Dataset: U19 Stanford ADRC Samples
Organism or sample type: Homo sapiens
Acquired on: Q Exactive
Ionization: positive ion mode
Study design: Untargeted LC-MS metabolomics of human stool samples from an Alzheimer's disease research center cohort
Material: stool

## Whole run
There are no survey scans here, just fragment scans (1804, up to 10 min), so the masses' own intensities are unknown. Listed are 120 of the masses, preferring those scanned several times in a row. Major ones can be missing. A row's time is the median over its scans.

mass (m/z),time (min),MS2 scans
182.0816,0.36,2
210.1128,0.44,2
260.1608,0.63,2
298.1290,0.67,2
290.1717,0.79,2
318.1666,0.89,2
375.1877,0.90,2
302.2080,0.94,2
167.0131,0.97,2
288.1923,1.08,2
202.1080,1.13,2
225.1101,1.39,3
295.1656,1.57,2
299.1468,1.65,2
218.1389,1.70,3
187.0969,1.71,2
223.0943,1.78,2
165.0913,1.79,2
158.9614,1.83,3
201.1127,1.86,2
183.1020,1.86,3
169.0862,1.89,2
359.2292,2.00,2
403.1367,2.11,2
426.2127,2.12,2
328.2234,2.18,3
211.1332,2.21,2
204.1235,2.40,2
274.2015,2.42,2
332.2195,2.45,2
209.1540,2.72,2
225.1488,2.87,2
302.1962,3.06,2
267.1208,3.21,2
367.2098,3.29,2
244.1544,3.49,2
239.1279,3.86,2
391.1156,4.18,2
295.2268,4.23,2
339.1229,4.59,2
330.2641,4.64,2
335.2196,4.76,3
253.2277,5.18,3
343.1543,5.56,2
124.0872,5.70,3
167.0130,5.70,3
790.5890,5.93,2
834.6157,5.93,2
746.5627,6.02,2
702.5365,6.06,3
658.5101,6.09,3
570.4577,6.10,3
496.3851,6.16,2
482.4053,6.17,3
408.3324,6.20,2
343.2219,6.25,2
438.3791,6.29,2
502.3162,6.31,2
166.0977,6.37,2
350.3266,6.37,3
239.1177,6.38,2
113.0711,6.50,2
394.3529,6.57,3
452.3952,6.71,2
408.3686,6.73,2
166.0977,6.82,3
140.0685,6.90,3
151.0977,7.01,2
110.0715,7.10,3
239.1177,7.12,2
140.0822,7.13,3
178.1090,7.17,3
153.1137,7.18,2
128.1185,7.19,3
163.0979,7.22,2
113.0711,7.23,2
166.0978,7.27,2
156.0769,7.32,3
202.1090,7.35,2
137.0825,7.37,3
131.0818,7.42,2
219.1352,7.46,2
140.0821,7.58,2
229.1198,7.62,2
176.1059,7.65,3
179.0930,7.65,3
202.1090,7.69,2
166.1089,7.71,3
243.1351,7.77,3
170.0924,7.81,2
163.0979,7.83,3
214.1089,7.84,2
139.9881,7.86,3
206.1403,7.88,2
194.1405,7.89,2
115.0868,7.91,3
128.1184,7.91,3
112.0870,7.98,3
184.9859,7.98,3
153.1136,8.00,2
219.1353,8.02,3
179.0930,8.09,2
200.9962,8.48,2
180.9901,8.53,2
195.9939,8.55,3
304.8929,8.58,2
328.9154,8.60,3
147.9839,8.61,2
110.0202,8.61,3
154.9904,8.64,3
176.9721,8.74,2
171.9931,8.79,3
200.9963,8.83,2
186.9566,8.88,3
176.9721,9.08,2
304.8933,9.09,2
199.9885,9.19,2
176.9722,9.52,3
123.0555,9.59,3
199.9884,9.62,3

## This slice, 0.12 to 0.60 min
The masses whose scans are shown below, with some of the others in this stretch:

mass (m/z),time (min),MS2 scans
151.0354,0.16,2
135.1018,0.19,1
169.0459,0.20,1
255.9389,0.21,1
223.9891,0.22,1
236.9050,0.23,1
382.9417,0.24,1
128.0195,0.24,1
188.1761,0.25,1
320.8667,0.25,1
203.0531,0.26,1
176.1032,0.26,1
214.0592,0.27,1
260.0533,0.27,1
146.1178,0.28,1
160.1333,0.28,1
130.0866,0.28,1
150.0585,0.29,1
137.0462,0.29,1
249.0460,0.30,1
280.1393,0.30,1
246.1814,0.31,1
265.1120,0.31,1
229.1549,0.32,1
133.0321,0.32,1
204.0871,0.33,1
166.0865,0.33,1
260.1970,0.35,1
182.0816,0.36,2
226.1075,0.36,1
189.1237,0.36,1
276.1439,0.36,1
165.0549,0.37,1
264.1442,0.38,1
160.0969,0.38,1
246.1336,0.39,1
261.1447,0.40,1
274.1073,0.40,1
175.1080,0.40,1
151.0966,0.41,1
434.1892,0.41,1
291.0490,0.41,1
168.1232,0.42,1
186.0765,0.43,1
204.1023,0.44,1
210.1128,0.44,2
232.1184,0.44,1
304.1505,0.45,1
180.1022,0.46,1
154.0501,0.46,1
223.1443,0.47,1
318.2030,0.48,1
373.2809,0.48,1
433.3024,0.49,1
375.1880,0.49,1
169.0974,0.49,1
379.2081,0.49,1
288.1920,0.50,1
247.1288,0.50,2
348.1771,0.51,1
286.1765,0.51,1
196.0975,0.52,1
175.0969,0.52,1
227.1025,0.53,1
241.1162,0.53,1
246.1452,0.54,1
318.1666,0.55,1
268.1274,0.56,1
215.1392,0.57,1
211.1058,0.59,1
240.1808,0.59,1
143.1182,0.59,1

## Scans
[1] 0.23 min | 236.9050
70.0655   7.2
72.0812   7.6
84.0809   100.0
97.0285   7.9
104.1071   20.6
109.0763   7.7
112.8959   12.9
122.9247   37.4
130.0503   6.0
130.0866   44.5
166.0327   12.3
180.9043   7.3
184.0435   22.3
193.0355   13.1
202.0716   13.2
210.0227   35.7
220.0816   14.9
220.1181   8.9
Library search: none. No formula scored well.

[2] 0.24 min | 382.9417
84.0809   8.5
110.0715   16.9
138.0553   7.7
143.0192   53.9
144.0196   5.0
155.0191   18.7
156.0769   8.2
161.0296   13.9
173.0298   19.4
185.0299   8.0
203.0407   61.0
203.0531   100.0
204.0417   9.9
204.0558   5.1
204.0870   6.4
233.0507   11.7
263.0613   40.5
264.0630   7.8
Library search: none. No formula scored well. Small ions: 156.0769 C6H10N3O2+, 138.0553 C7H8NO2+, 110.0715 C5H8N3+, 84.0809 C5H10N+.

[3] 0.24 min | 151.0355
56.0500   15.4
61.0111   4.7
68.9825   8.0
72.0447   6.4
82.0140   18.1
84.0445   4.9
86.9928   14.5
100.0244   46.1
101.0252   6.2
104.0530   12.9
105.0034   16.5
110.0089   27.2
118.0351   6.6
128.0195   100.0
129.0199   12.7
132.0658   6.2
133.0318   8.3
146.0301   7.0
Probably not a sample metabolite as such: magnesium adduct ion, MgC5H7N2O2+. A better scan would help confirm this. Estimated probability 0.77.

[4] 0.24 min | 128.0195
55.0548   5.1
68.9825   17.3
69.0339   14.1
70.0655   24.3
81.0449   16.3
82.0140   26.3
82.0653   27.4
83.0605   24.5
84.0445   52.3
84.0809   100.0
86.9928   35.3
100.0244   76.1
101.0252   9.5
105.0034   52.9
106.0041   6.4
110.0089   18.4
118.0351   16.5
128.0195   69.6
Probably not a sample metabolite as such: magnesium adduct ion, MgC3H6NO3+. A better scan would help confirm this. Estimated probability 0.90.

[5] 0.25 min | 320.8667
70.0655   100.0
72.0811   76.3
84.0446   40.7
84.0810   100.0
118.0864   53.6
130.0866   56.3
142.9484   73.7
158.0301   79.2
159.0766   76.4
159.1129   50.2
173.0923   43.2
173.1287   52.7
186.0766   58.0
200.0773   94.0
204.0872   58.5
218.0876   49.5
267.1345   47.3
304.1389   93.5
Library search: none. No formula scored well. Small ions: 118.0864 C5H12NO2+, 84.0810 C5H10N+, 84.0446 C4H6NO+, 72.0811 C4H10N+, 70.0655 C4H8N+.

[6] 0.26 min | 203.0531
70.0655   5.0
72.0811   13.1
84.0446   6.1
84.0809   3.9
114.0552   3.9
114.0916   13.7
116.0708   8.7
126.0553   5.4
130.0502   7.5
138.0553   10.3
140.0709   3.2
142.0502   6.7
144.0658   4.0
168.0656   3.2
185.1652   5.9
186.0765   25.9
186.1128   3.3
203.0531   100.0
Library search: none. No formula scored well. Small ions: 138.0553 C7H8NO2+, 130.0502 C5H8NO3+, 126.0553 C6H8NO2+, 84.0446 C4H6NO+.

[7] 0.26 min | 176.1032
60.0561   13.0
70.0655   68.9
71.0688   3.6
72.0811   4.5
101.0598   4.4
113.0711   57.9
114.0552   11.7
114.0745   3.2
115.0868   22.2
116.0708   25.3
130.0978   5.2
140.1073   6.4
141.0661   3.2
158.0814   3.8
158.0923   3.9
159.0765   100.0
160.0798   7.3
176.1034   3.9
[M+H]+ of Citrulline (C6H13N3O3); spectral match. C(CCC(N)C(=O)O)NC(N)=O.
Assigned peaks:
176.1034 = precursor
159.0765 = C6H11N2O3+ (loss of NH3)
141.0661 = C6H9N2O2+ (loss of H2O + NH3)
130.0978 = C5H12N3O+ (loss of CH2O2)
116.0708 = C5H10NO2+ (*CCCC(N)C(=O)O)
115.0868 = C5H11N2O+ (loss of CH3NO2)
114.0552 = C5H8NO2+ (loss of CH6N2O)
113.0711 = C5H9N2O+ (loss of CH5NO2)
70.0655 = C4H8N+

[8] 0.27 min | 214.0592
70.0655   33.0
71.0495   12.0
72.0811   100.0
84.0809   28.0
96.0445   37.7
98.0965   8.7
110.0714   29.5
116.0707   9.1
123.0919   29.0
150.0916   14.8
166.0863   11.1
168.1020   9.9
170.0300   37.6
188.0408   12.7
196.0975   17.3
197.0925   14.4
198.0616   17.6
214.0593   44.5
Comes out with scan 7, and the two masses fit one molecule, C6H13N3O3, as [M+H]+ there and [M+K]+ here. That would make the ion C6H13KN3O3+.
Assigned peaks:
214.0593 = precursor
116.0707 = C5H10NO2+ (loss of CH3KN2O)
110.0714 = C5H8N3+
98.0965 = C6H12N+
96.0445 = C5H6NO+
84.0809 = C5H10N+
72.0811 = C4H10N+
71.0495 = C4H7O+
70.0655 = C4H8N+
Structure candidates for C6H13N3O3 [M+K]+, most likely first:
Citrulline, NC(=O)NCCCC(N)C(=O)O, p=0.27
something else, p=0.73

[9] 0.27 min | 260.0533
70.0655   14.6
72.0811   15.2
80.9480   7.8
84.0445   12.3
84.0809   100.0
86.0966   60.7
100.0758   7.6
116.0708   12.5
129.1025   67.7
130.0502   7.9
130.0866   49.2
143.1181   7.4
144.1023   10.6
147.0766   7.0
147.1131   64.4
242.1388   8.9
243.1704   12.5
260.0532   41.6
Ion formula probably C6H15NO8P+. A better scan would help confirm this. Estimated probability 0.82.
Assigned peaks:
260.0532 = precursor
130.0866 = C6H12NO2+
130.0502 = C5H8NO3+
116.0708 = C5H10NO2+
100.0758 = C5H10NO+
86.0966 = C5H12N+
84.0809 = C5H10N+
84.0445 = C4H6NO+
72.0811 = C4H10N+
70.0655 = C4H8N+

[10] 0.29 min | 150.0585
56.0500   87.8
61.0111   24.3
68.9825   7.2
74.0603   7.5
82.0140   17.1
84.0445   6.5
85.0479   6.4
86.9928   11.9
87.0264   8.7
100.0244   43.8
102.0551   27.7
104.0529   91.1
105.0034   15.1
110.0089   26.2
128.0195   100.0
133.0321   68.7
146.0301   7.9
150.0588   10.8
[M+H]+ of C5H11NO2S: Methionine, CSCCC(N)C(=O)O. Estimated probability 0.92.
Assigned peaks:
150.0588 = precursor
133.0321 = C5H9O2S+ (loss of NH3)
104.0529 = C4H10NS+ (loss of CH2O2)
102.0551 = C4H8NO2+ (loss of CH4S)
87.0264 = C4H7S+ (loss of CH5NO2)
84.0445 = C4H6NO+
74.0603 = C3H8NO+ (loss of C2H4OS)
61.0111 = C2H5S+ (loss of C3H7NO2)
56.0500 = C3H6N+ (loss of C2H6O2S)
Structure candidates for C5H11NO2S [M+H]+, most likely first:
Methionine, CSCCC(N)C(=O)O, p=0.92
something else, p=0.08

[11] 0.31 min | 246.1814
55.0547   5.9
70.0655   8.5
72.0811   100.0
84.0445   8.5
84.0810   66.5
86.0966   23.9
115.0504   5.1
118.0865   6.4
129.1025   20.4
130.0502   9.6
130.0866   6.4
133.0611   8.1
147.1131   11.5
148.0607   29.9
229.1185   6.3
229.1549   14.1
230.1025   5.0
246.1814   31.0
Level 3: related to the [M+H]+ ion of Lysyl-Isoleucine, CCC(C)C(NC(=O)C(N)CCCCN)C(=O)O, with -CH2 (-14.0157 Da). So [M+H]+ of C11H23N3O3. Most simply one CH2 fewer (demethylated form or lower homolog), position undetermined. The formula is firmer than the structure.
Assigned peaks:
246.1814 = precursor
229.1549 = C11H21N2O3+ (loss of NH3)
147.1131 = C6H15N2O2+ (loss of C5H9NO)
133.0611 = C4H9N2O3+
130.0866 = C6H12NO2+
130.0502 = C5H8NO3+
129.1025 = C6H13N2O+
118.0865 = C5H12NO2+
86.0966 = C5H12N+
84.0810 = C5H10N+
84.0445 = C4H6NO+
72.0811 = C4H10N+
70.0655 = C4H8N+
55.0547 = C4H7+

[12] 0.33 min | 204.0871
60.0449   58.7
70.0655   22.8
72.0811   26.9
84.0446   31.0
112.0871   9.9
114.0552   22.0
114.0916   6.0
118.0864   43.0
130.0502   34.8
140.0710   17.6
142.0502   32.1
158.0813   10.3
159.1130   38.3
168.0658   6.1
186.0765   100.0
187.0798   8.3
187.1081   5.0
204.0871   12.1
Composition C8H14NO5+; not identified further. Estimated probability 1.00.
Assigned peaks:
204.0871 = precursor
186.0765 = C8H12NO4+ (loss of H2O)
168.0658 = C8H10NO3+ (loss of 2 H2O)
158.0813 = C7H12NO3+ (loss of CH2O2)
142.0502 = C6H8NO3+ (loss of C2H6O2)
140.0710 = C7H10NO2+ (loss of CH2O2 + H2O)
130.0502 = C5H8NO3+ (loss of C3H6O2)
118.0864 = C5H12NO2+ (loss of C3H2O3)
114.0916 = C6H12NO+ (loss of C2H2O4)
114.0552 = C5H8NO2+ (loss of C3H6O3)
84.0446 = C4H6NO+
72.0811 = C4H10N+
70.0655 = C4H8N+
60.0449 = C2H6NO+

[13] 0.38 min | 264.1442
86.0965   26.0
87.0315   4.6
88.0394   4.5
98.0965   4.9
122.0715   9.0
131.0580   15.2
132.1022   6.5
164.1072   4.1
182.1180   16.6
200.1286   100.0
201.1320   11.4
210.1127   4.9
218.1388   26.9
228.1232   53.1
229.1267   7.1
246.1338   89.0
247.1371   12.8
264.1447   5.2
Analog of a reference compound (CC(C)CC(NC(C=O)C(O)C(O)C(O)CO)C(=O)O); mass difference -30.0106, -CH2O. So [M+H]+ of C11H21NO6. The formula is firmer than the structure.
Assigned peaks:
264.1447 = precursor
246.1338 = C11H20NO5+ (loss of H2O)
228.1232 = C11H18NO4+ (loss of 2 H2O)
218.1388 = C10H20NO4+ (loss of CH2O2)
210.1127 = C11H16NO3+ (loss of 3 H2O)
200.1286 = C10H18NO3+ (loss of CH2O2 + H2O)
182.1180 = C10H16NO2+
164.1072 = C10H14NO+
132.1022 = C6H14NO2+
98.0965 = C6H12N+
88.0394 = C3H6NO2+
86.0965 = C5H12N+

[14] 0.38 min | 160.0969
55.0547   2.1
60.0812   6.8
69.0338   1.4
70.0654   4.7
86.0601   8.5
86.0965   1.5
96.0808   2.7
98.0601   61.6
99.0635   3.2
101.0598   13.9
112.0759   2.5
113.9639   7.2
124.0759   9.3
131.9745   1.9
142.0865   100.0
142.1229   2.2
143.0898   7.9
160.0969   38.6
Composition C7H14NO3+; not identified further. Estimated probability 1.00. Likely class: Pyrrolidines.
Assigned peaks:
160.0969 = precursor
142.0865 = C7H12NO2+ (loss of H2O)
124.0759 = C7H10NO+ (loss of 2 H2O)
101.0598 = C5H9O2+ (loss of C2H5NO)
98.0601 = C5H8NO+ (loss of C2H6O2)
86.0601 = C4H8NO+ (loss of C3H6O2)
70.0654 = C4H8N+ (loss of C3H6O3)
60.0812 = C3H10N+

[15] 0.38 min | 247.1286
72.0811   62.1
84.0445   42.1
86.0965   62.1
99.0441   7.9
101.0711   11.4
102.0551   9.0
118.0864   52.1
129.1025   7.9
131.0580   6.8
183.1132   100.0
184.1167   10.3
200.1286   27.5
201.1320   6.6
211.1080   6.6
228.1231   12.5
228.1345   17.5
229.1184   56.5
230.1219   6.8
Likely formula C10H18N2O5 ([M+H]+, ion C10H19N2O5+). Estimated probability 1.00. Likely class: Carboxylic acids and derivatives.
Assigned peaks:
229.1184 = C10H17N2O4+ (loss of H2O)
211.1080 = C10H15N2O3+ (loss of 2 H2O)
183.1132 = C9H15N2O2+ (loss of CH2O2 + H2O)
129.1025 = C6H13N2O+
118.0864 = C5H12NO2+
102.0551 = C4H8NO2+
101.0711 = C4H9N2O+
99.0441 = C5H7O2+
86.0965 = C5H12N+
84.0445 = C4H6NO+
72.0811 = C4H10N+
Structure candidates for C10H18N2O5 [M+H]+, most likely first:
H-glu-val-oh, CC(C)C(NC(=O)C(N)CCC(=O)O)C(=O)O, p=0.49
gamma-glutamylvaline, CC(C)C(NC(=O)CCC(N)C(=O)O)C(=O)O, p=0.09
something else, p=0.42

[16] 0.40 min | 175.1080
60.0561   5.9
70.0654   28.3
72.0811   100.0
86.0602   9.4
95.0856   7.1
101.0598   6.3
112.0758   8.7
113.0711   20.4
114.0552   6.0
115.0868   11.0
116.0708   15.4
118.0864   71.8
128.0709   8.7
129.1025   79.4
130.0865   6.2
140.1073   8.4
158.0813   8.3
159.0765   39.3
Level 3: C7H14N2O3 | [M+H]+ | Gly-Val or isomer | CC(C)C(NC(=O)CN)C(=O)O.
Assigned peaks:
159.0765 = C6H11N2O3+ (loss of CH4)
130.0865 = C6H12NO2+ (loss of CH3NO)
129.1025 = C6H13N2O+ (loss of CH2O2)
128.0709 = C6H10NO2+ (loss of CH5NO)
118.0864 = C5H12NO2+ (loss of C2H3NO)
116.0708 = C5H10NO2+ (loss of C2H5NO)
115.0868 = C5H11N2O+ (loss of C2H4O2)
114.0552 = C5H8NO2+ (loss of C2H7NO)
113.0711 = C5H9N2O+ (loss of C2H6O2)
72.0811 = C4H10N+
70.0654 = C4H8N+

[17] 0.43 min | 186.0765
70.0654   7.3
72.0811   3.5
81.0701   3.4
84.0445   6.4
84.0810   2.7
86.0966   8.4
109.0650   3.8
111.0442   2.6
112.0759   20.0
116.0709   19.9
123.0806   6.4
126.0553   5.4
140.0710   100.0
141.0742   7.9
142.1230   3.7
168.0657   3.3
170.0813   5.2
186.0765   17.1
Composition C8H12NO4+; not identified further. Estimated probability 1.00.
Assigned peaks:
186.0765 = precursor
140.0710 = C7H10NO2+ (loss of CH2O2)
126.0553 = C6H8NO2+ (loss of C2H4O2)
116.0709 = C5H10NO2+ (loss of C3H2O2)
112.0759 = C6H10NO+ (loss of C2H2O3)
86.0966 = C5H12N+ (loss of C3O4)
84.0445 = C4H6NO+
70.0654 = C4H8N+

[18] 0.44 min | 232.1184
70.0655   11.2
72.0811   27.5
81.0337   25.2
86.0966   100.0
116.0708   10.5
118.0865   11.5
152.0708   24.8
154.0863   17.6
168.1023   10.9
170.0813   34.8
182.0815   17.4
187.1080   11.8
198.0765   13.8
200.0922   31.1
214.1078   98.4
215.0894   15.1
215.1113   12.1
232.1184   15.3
Likely formula C10H17NO5 ([M+H]+, ion C10H18NO5+). Estimated probability 0.91.
Assigned peaks:
232.1184 = precursor
214.1078 = C10H16NO4+ (loss of H2O)
200.0922 = C9H14NO4+ (loss of CH4O)
198.0765 = C9H12NO4+
182.0815 = C9H12NO3+
170.0813 = C8H12NO3+ (loss of C2H6O2)
168.1023 = C9H14NO2+ (loss of CH2O2 + H2O)
154.0863 = C8H12NO2+ (loss of C2H6O3)
152.0708 = C8H10NO2+
118.0865 = C5H12NO2+
116.0708 = C5H10NO2+
86.0966 = C5H12N+
81.0337 = C5H5O+
72.0811 = C4H10N+
70.0655 = C4H8N+

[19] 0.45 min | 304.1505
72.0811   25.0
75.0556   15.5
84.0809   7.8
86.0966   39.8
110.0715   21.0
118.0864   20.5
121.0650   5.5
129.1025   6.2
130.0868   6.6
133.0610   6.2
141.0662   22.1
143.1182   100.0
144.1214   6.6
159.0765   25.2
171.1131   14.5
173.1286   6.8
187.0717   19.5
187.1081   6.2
Likely formula C12H21N3O6 ([M+H]+, ion C12H22N3O6+). Estimated probability 0.98.
Assigned peaks:
187.1081 = C8H15N2O3+
187.0717 = C7H11N2O4+
173.1286 = C8H17N2O2+
171.1131 = C8H15N2O2+
159.0765 = C6H11N2O3+
143.1182 = C7H15N2O+
141.0662 = C6H9N2O2+
133.0610 = C4H9N2O3+
130.0868 = C6H12NO2+
129.1025 = C6H13N2O+
121.0650 = C8H9O+
118.0864 = C5H12NO2+
110.0715 = C5H8N3+
86.0966 = C5H12N+
84.0809 = C5H10N+
75.0556 = C2H7N2O+
72.0811 = C4H10N+
Structure candidates for C12H21N3O6 [M+H]+, most likely first:
Gly-Ile-Asp, CCC(C)C(NC(=O)CN)C(=O)NC(CC(=O)O)C(=O)O, p=0.09
Gly-Leu-Asp, CC(C)CC(NC(=O)CN)C(=O)NC(CC(=O)O)C(=O)O, p=0.04
something else, p=0.87

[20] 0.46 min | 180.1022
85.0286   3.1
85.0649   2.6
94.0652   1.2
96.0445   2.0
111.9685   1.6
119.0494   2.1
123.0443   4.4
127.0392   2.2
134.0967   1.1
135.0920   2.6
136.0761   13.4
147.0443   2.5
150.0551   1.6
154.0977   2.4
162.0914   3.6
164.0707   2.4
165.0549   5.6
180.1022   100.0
Composition C10H14NO2+; not identified further. Estimated probability 0.98.
Assigned peaks:
180.1022 = precursor
164.0707 = C9H10NO2+ (loss of CH4)
162.0914 = C10H12NO+ (loss of H2O)
150.0551 = C8H8NO2+ (loss of C2H6)
136.0761 = C8H10NO+ (loss of C2H4O)
134.0967 = C9H12N+ (loss of CH2O2)
123.0443 = C7H7O2+ (loss of C3H7N)
119.0494 = C8H7O+ (loss of C2H7NO)
96.0445 = C5H6NO+ (loss of C5H8O)
94.0652 = C6H8N+ (loss of C4H6O2)
85.0649 = C5H9O+ (loss of C5H5NO)
85.0286 = C4H5O2+ (loss of C6H9N)

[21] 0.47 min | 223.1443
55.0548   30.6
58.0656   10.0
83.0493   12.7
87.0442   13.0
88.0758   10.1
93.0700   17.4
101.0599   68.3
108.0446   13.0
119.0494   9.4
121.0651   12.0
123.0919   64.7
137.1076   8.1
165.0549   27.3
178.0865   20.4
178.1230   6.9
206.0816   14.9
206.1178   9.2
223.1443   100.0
Ion formula probably C12H19N2O2+. Estimated probability 0.79.
Assigned peaks:
223.1443 = precursor
206.1178 = C12H16NO2+ (loss of NH3)
178.1230 = C11H16NO+ (loss of CH3NO)
178.0865 = C10H12NO2+ (loss of C2H7N)
137.1076 = C8H13N2+ (loss of C4H6O2)
123.0919 = C7H11N2+
121.0651 = C8H9O+
119.0494 = C8H7O+
108.0446 = C6H6NO+
101.0599 = C5H9O2+
93.0700 = C7H9+
88.0758 = C4H10NO+
87.0442 = C4H7O2+
83.0493 = C5H7O+
58.0656 = C3H8N+
55.0548 = C4H7+

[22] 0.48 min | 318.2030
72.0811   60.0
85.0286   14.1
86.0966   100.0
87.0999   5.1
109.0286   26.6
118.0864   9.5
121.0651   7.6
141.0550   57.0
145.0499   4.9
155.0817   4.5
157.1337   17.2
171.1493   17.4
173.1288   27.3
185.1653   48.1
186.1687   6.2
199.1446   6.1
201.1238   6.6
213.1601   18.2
Likely formula C14H27N3O5 ([M+H]+, ion C14H28N3O5+). Estimated probability 0.96.
Assigned peaks:
213.1601 = C11H21N2O2+
201.1238 = C9H17N2O3+
199.1446 = C10H19N2O2+
185.1653 = C10H21N2O+
173.1288 = C8H17N2O2+
171.1493 = C9H19N2O+
157.1337 = C8H17N2O+
155.0817 = C7H11N2O2+
145.0499 = C6H9O4+
141.0550 = C7H9O3+
121.0651 = C8H9O+
118.0864 = C5H12NO2+
109.0286 = C6H5O2+
86.0966 = C5H12N+
85.0286 = C4H5O2+
72.0811 = C4H10N+

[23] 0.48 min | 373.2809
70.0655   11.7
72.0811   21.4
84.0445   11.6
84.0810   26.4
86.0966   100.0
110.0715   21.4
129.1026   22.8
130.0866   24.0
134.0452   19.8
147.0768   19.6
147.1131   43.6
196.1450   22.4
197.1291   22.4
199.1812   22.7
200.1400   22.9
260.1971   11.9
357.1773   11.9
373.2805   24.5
[M+H]+ of C18H36N4O4; a weak lead is leucylisoleucyllysine, CCC(C)C(NC(=O)C(N)CC(C)C)C(=O)NC(CCCCN)C(=O)O or something close to it. Estimated probability 0.52. Likely class: Polypeptides.
Assigned peaks:
373.2805 = precursor
260.1971 = C12H26N3O3+
200.1400 = C9H18N3O2+
199.1812 = C11H23N2O+
197.1291 = C10H17N2O2+
196.1450 = C10H18N3O+
147.1131 = C6H15N2O2+
147.0768 = C5H11N2O3+
134.0452 = C4H8NO4+
130.0866 = C6H12NO2+
129.1026 = C6H13N2O+
110.0715 = C5H8N3+
86.0966 = C5H12N+
84.0810 = C5H10N+
84.0445 = C4H6NO+
72.0811 = C4H10N+
70.0655 = C4H8N+

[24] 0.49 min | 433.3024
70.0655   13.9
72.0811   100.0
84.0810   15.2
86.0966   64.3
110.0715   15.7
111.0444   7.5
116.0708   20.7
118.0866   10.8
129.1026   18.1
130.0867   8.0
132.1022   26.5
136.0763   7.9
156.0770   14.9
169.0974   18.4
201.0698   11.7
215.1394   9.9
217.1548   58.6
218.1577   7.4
Composition C20H41N4O6+; not identified further. Estimated probability 1.00.
Assigned peaks:
217.1548 = C10H21N2O3+
215.1394 = C10H19N2O3+
201.0698 = C16H9+
169.0974 = C8H13N2O2+
156.0770 = C6H10N3O2+
136.0763 = C8H10NO+
132.1022 = C6H14NO2+
130.0867 = C6H12NO2+
129.1026 = C6H13N2O+
118.0866 = C5H12NO2+
116.0708 = C5H10NO2+
111.0444 = C6H7O2+
110.0715 = C5H8N3+
86.0966 = C5H12N+
84.0810 = C5H10N+
72.0811 = C4H10N+
70.0655 = C4H8N+

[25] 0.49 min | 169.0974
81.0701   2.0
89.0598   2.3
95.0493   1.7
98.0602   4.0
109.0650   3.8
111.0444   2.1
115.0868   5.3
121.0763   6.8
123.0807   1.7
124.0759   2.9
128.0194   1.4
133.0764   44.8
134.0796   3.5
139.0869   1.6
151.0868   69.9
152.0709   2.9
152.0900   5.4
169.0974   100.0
Composition C8H13N2O2+; not identified further. Estimated probability 1.00.
Assigned peaks:
169.0974 = precursor
152.0709 = C8H10NO2+ (loss of NH3)
151.0868 = C8H11N2O+ (loss of H2O)
133.0764 = C8H9N2+ (loss of 2 H2O)
124.0759 = C7H10NO+ (loss of CH3NO)
121.0763 = C7H9N2+ (loss of CH4O2)
115.0868 = C5H11N2O+ (loss of C3H2O)
109.0650 = C7H9O+ (loss of CH4N2O)
98.0602 = C5H8NO+ (loss of C3H5NO)

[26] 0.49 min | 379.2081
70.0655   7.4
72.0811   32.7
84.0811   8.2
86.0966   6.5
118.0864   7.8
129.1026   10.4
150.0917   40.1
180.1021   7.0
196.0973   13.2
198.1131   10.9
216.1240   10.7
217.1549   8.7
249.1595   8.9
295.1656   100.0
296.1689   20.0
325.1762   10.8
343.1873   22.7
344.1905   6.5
Likely formula C16H30N2O8 ([M+H]+, ion C16H31N2O8+). Estimated probability 0.99. Likely class: Carboxylic acids and derivatives.
Assigned peaks:
343.1873 = C16H27N2O6+ (loss of 2 H2O)
325.1762 = C16H25N2O5+ (loss of 3 H2O)
295.1656 = C15H23N2O4+
249.1595 = C14H21N2O2+
217.1549 = C10H21N2O3+
216.1240 = C10H18NO4+
198.1131 = C10H16NO3+
196.0973 = C10H14NO3+
180.1021 = C10H14NO2+
150.0917 = C9H12NO+
129.1026 = C6H13N2O+
118.0864 = C5H12NO2+
86.0966 = C5H12N+
84.0811 = C5H10N+
72.0811 = C4H10N+
70.0655 = C4H8N+
Structure candidates for C16H30N2O8 [M+H]+, most likely first:
CC(C)C(NC(=O)C(NCC(=O)C(O)C(O)C(O)CO)C(C)C)C(=O)O (in silico), p=0.12
CC(C)C(NC(=O)C(NCC1(O)OC(CO)C(O)C1O)C(C)C)C(=O)O (in silico), p=0.04
something else, p=0.84

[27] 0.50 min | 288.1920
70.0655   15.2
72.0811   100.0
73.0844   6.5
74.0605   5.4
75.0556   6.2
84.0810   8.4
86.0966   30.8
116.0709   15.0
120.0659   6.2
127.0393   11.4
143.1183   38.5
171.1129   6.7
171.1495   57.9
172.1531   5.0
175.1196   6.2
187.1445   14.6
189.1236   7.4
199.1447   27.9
Likely formula C13H25N3O4 ([M+H]+, ion C13H26N3O4+). Estimated probability 0.97.
Assigned peaks:
199.1447 = C10H19N2O2+ (loss of C3H7NO2)
189.1236 = C8H17N2O3+ (loss of C5H9NO)
187.1445 = C9H19N2O2+
171.1495 = C9H19N2O+
171.1129 = C8H15N2O2+
143.1183 = C7H15N2O+
127.0393 = C6H7O3+
120.0659 = C4H10NO3+
116.0709 = C5H10NO2+
86.0966 = C5H12N+
84.0810 = C5H10N+
75.0556 = C2H7N2O+
74.0605 = C3H8NO+
72.0811 = C4H10N+
70.0655 = C4H8N+

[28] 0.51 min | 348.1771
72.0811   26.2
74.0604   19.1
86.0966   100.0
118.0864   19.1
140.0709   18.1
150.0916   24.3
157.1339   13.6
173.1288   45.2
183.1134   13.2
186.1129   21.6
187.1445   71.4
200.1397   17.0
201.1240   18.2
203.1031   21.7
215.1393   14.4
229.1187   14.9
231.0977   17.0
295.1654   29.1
Likely formula C14H25N3O7 ([M+H]+, ion C14H26N3O7+). Estimated probability 0.97.
Assigned peaks:
231.0977 = C9H15N2O5+
229.1187 = C10H17N2O4+
215.1393 = C10H19N2O3+
203.1031 = C8H15N2O4+
201.1240 = C9H17N2O3+
200.1397 = C9H18N3O2+
187.1445 = C9H19N2O2+
186.1129 = C9H16NO3+
183.1134 = C9H15N2O2+
173.1288 = C8H17N2O2+
157.1339 = C8H17N2O+
150.0916 = C9H12NO+
140.0709 = C7H10NO2+
118.0864 = C5H12NO2+
86.0966 = C5H12N+
74.0604 = C3H8NO+
72.0811 = C4H10N+

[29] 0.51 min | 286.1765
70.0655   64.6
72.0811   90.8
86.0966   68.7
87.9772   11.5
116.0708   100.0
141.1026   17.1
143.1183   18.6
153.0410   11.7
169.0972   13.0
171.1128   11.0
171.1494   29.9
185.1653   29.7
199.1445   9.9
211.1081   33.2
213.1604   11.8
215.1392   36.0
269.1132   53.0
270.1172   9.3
Likely formula C13H23N3O4 ([M+H]+, ion C13H24N3O4+). Estimated probability 0.93.
Assigned peaks:
215.1392 = C10H19N2O3+ (loss of C3H5NO)
213.1604 = C11H21N2O2+ (loss of C2H3NO2)
211.1081 = C10H15N2O3+ (loss of C3H9NO)
199.1445 = C10H19N2O2+ (loss of C3H5NO2)
185.1653 = C10H21N2O+
171.1494 = C9H19N2O+
171.1128 = C8H15N2O2+
169.0972 = C8H13N2O2+
143.1183 = C7H15N2O+
141.1026 = C7H13N2O+
116.0708 = C5H10NO2+
86.0966 = C5H12N+
72.0811 = C4H10N+
70.0655 = C4H8N+

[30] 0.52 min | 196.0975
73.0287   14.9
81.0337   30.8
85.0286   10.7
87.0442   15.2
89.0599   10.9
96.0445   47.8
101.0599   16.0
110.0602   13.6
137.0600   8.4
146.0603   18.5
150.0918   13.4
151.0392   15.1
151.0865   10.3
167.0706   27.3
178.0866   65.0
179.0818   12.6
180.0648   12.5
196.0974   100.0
Composition C10H14NO3+; not identified further. Estimated probability 0.99.
Assigned peaks:
196.0974 = precursor
178.0866 = C10H12NO2+ (loss of H2O)
167.0706 = C9H11O3+ (loss of CH3N)
151.0392 = C8H7O3+ (loss of C2H7N)
150.0918 = C9H12NO+ (loss of CH2O2)
146.0603 = C9H8NO+
137.0600 = C8H9O2+ (loss of C2H5NO)
110.0602 = C6H8NO+ (loss of C4H6O2)
101.0599 = C5H9O2+ (loss of C5H5NO)
96.0445 = C5H6NO+
89.0599 = C4H9O2+
87.0442 = C4H7O2+
85.0286 = C4H5O2+
81.0337 = C5H5O+
73.0287 = C3H5O2+

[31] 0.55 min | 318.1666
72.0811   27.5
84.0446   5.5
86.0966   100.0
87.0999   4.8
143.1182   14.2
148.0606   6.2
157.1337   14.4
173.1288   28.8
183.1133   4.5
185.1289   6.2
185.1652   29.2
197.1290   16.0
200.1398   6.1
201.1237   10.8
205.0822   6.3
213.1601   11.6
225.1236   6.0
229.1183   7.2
Likely formula C13H23N3O6 ([M+H]+, ion C13H24N3O6+). Estimated probability 0.97.
Assigned peaks:
229.1183 = C10H17N2O4+ (loss of C3H7NO2)
225.1236 = C11H17N2O3+ (loss of C2H7NO3)
213.1601 = C11H21N2O2+
205.0822 = C7H13N2O5+
201.1237 = C9H17N2O3+
200.1398 = C9H18N3O2+
197.1290 = C10H17N2O2+
185.1652 = C10H21N2O+
185.1289 = C9H17N2O2+
183.1133 = C9H15N2O2+
173.1288 = C8H17N2O2+
157.1337 = C8H17N2O+
148.0606 = C5H10NO4+
143.1182 = C7H15N2O+
86.0966 = C5H12N+
84.0446 = C4H6NO+
72.0811 = C4H10N+

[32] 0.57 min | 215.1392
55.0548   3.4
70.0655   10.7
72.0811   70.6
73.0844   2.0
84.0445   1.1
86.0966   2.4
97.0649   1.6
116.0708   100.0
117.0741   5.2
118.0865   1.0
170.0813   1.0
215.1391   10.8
Valylproline, C10H18N2O3, [M+H]+, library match (level 2). SMILES CC(C)C(N)C(=O)N1CCCC1C(=O)O.
Assigned peaks:
215.1391 = precursor
170.0813 = C8H12NO3+ (loss of C2H7N)
118.0865 = C5H12NO2+ (loss of C5H7NO)
116.0708 = C5H10NO2+ (*N1CCCC1C(=O)O)
86.0966 = C5H12N+
84.0445 = C4H6NO+
72.0811 = C4H10N+ valine immonium
70.0655 = C4H8N+ pyrrolinium (proline/pyrrolidine immonium)
55.0548 = C4H7+

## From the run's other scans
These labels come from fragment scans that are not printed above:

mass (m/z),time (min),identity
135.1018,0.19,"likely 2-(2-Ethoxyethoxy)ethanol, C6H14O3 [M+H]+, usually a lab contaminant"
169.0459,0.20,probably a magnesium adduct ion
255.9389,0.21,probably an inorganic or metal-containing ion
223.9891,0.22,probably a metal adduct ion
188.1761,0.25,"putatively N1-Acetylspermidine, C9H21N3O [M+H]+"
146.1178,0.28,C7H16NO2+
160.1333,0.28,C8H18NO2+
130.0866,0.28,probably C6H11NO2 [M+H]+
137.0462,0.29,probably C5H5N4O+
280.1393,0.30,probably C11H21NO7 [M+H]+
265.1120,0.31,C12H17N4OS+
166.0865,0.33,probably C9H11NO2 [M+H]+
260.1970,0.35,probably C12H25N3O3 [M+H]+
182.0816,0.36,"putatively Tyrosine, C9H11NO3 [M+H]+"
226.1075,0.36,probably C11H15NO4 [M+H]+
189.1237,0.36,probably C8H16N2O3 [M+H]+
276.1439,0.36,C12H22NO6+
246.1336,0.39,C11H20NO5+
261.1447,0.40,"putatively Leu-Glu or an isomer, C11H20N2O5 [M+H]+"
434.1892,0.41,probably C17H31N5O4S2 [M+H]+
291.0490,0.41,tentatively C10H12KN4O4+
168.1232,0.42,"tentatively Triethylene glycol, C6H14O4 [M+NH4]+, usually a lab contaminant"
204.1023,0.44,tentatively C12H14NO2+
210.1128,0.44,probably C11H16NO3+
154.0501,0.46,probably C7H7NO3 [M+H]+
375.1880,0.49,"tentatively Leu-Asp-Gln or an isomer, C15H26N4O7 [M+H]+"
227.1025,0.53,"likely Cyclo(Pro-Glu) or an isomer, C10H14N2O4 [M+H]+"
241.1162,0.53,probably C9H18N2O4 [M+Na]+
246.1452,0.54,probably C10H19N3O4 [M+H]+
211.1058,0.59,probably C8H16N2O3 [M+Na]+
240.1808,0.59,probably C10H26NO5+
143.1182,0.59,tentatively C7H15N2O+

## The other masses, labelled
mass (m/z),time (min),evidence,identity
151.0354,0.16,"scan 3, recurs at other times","probably a magnesium adduct ion (perhaps background, or a peak's tail)"
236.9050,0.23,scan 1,unknown
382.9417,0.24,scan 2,unknown
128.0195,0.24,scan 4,probably a magnesium adduct ion
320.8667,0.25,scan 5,unknown
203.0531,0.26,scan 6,unknown
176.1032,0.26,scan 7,"putatively Citrulline, C6H13N3O3 [M+H]+"
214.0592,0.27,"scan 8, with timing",probably [M+K]+ of the molecule that gives 176.1032 (putatively Citrulline)
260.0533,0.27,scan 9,tentatively C6H15NO8P+
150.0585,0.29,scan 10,"Methionine, C5H11NO2S [M+H]+"
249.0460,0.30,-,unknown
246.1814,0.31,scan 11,probably C11H23N3O3 [M+H]+
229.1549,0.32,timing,probably [M+H-NH3]+ of the molecule that gives 246.1814 (C11H23N3O3)
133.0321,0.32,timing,probably [M+H-NH3]+ of the molecule that gives 150.0585 (Methionine)
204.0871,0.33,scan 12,C8H14NO5+
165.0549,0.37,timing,probably [M+H-NH3]+ of the molecule that gives 182.0816 (putatively Tyrosine)
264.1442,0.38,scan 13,probably C11H21NO6 [M+H]+
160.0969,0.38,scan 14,C7H14NO3+
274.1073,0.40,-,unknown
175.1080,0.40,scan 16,"tentatively Gly-Val or an isomer, C7H14N2O3 [M+H]+"
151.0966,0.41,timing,"probably [M+H]+ of the molecule that gives 168.1232 (tentatively Triethylene glycol), usually a lab contaminant"
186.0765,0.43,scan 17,C8H12NO4+
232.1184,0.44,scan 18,probably C10H17NO5 [M+H]+
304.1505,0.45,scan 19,probably C12H21N3O6 [M+H]+
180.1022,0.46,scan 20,C10H14NO2+
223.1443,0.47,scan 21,tentatively C12H19N2O2+
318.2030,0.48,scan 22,probably C14H27N3O5 [M+H]+
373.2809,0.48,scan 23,"tentatively leucylisoleucyllysine or an isomer, C18H36N4O4 [M+H]+"
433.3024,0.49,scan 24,C20H41N4O6+
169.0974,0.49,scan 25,C8H13N2O2+
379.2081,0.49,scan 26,probably C16H30N2O8 [M+H]+
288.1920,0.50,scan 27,probably C13H25N3O4 [M+H]+
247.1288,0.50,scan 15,probably C10H18N2O5 [M+H]+
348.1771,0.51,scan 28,probably C14H25N3O7 [M+H]+
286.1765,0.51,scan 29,probably C13H23N3O4 [M+H]+
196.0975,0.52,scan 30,C10H14NO3+
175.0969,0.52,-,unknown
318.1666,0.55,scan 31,probably C13H23N3O6 [M+H]+
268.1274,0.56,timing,probably [M+Na]+ of the molecule that gives 246.1452 (C10H19N3O4)
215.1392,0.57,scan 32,"putatively Valylproline, C10H18N2O3 [M+H]+"

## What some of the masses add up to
- At 0.26 min, 2 masses probably come from one molecule, putatively Citrulline (C6H13N3O3): 176.1032 [M+H]+ and 214.0592 [M+K]+.
- At 0.29 min, 2 masses probably come from one molecule, Methionine (C5H11NO2S): 150.0585 [M+H]+ and 133.0321 [M+H-NH3]+.
- At 0.31 min, 2 masses probably come from one molecule, C11H23N3O3: 246.1814 [M+H]+ and 229.1549 [M+H-NH3]+.
- At 0.36 min, 2 masses probably come from one molecule, putatively Tyrosine (C9H11NO3): 182.0816 [M+H]+ and 165.0549 [M+H-NH3]+.
- At 0.42 min, 2 masses probably come from one molecule, tentatively Triethylene glycol (C6H14O4), usually a lab contaminant: 168.1232 [M+NH4]+ and 151.0966 [M+H]+.
- At 0.54 min, 2 masses probably come from one molecule, C10H19N3O4: 246.1452 [M+H]+ and 268.1274 [M+Na]+.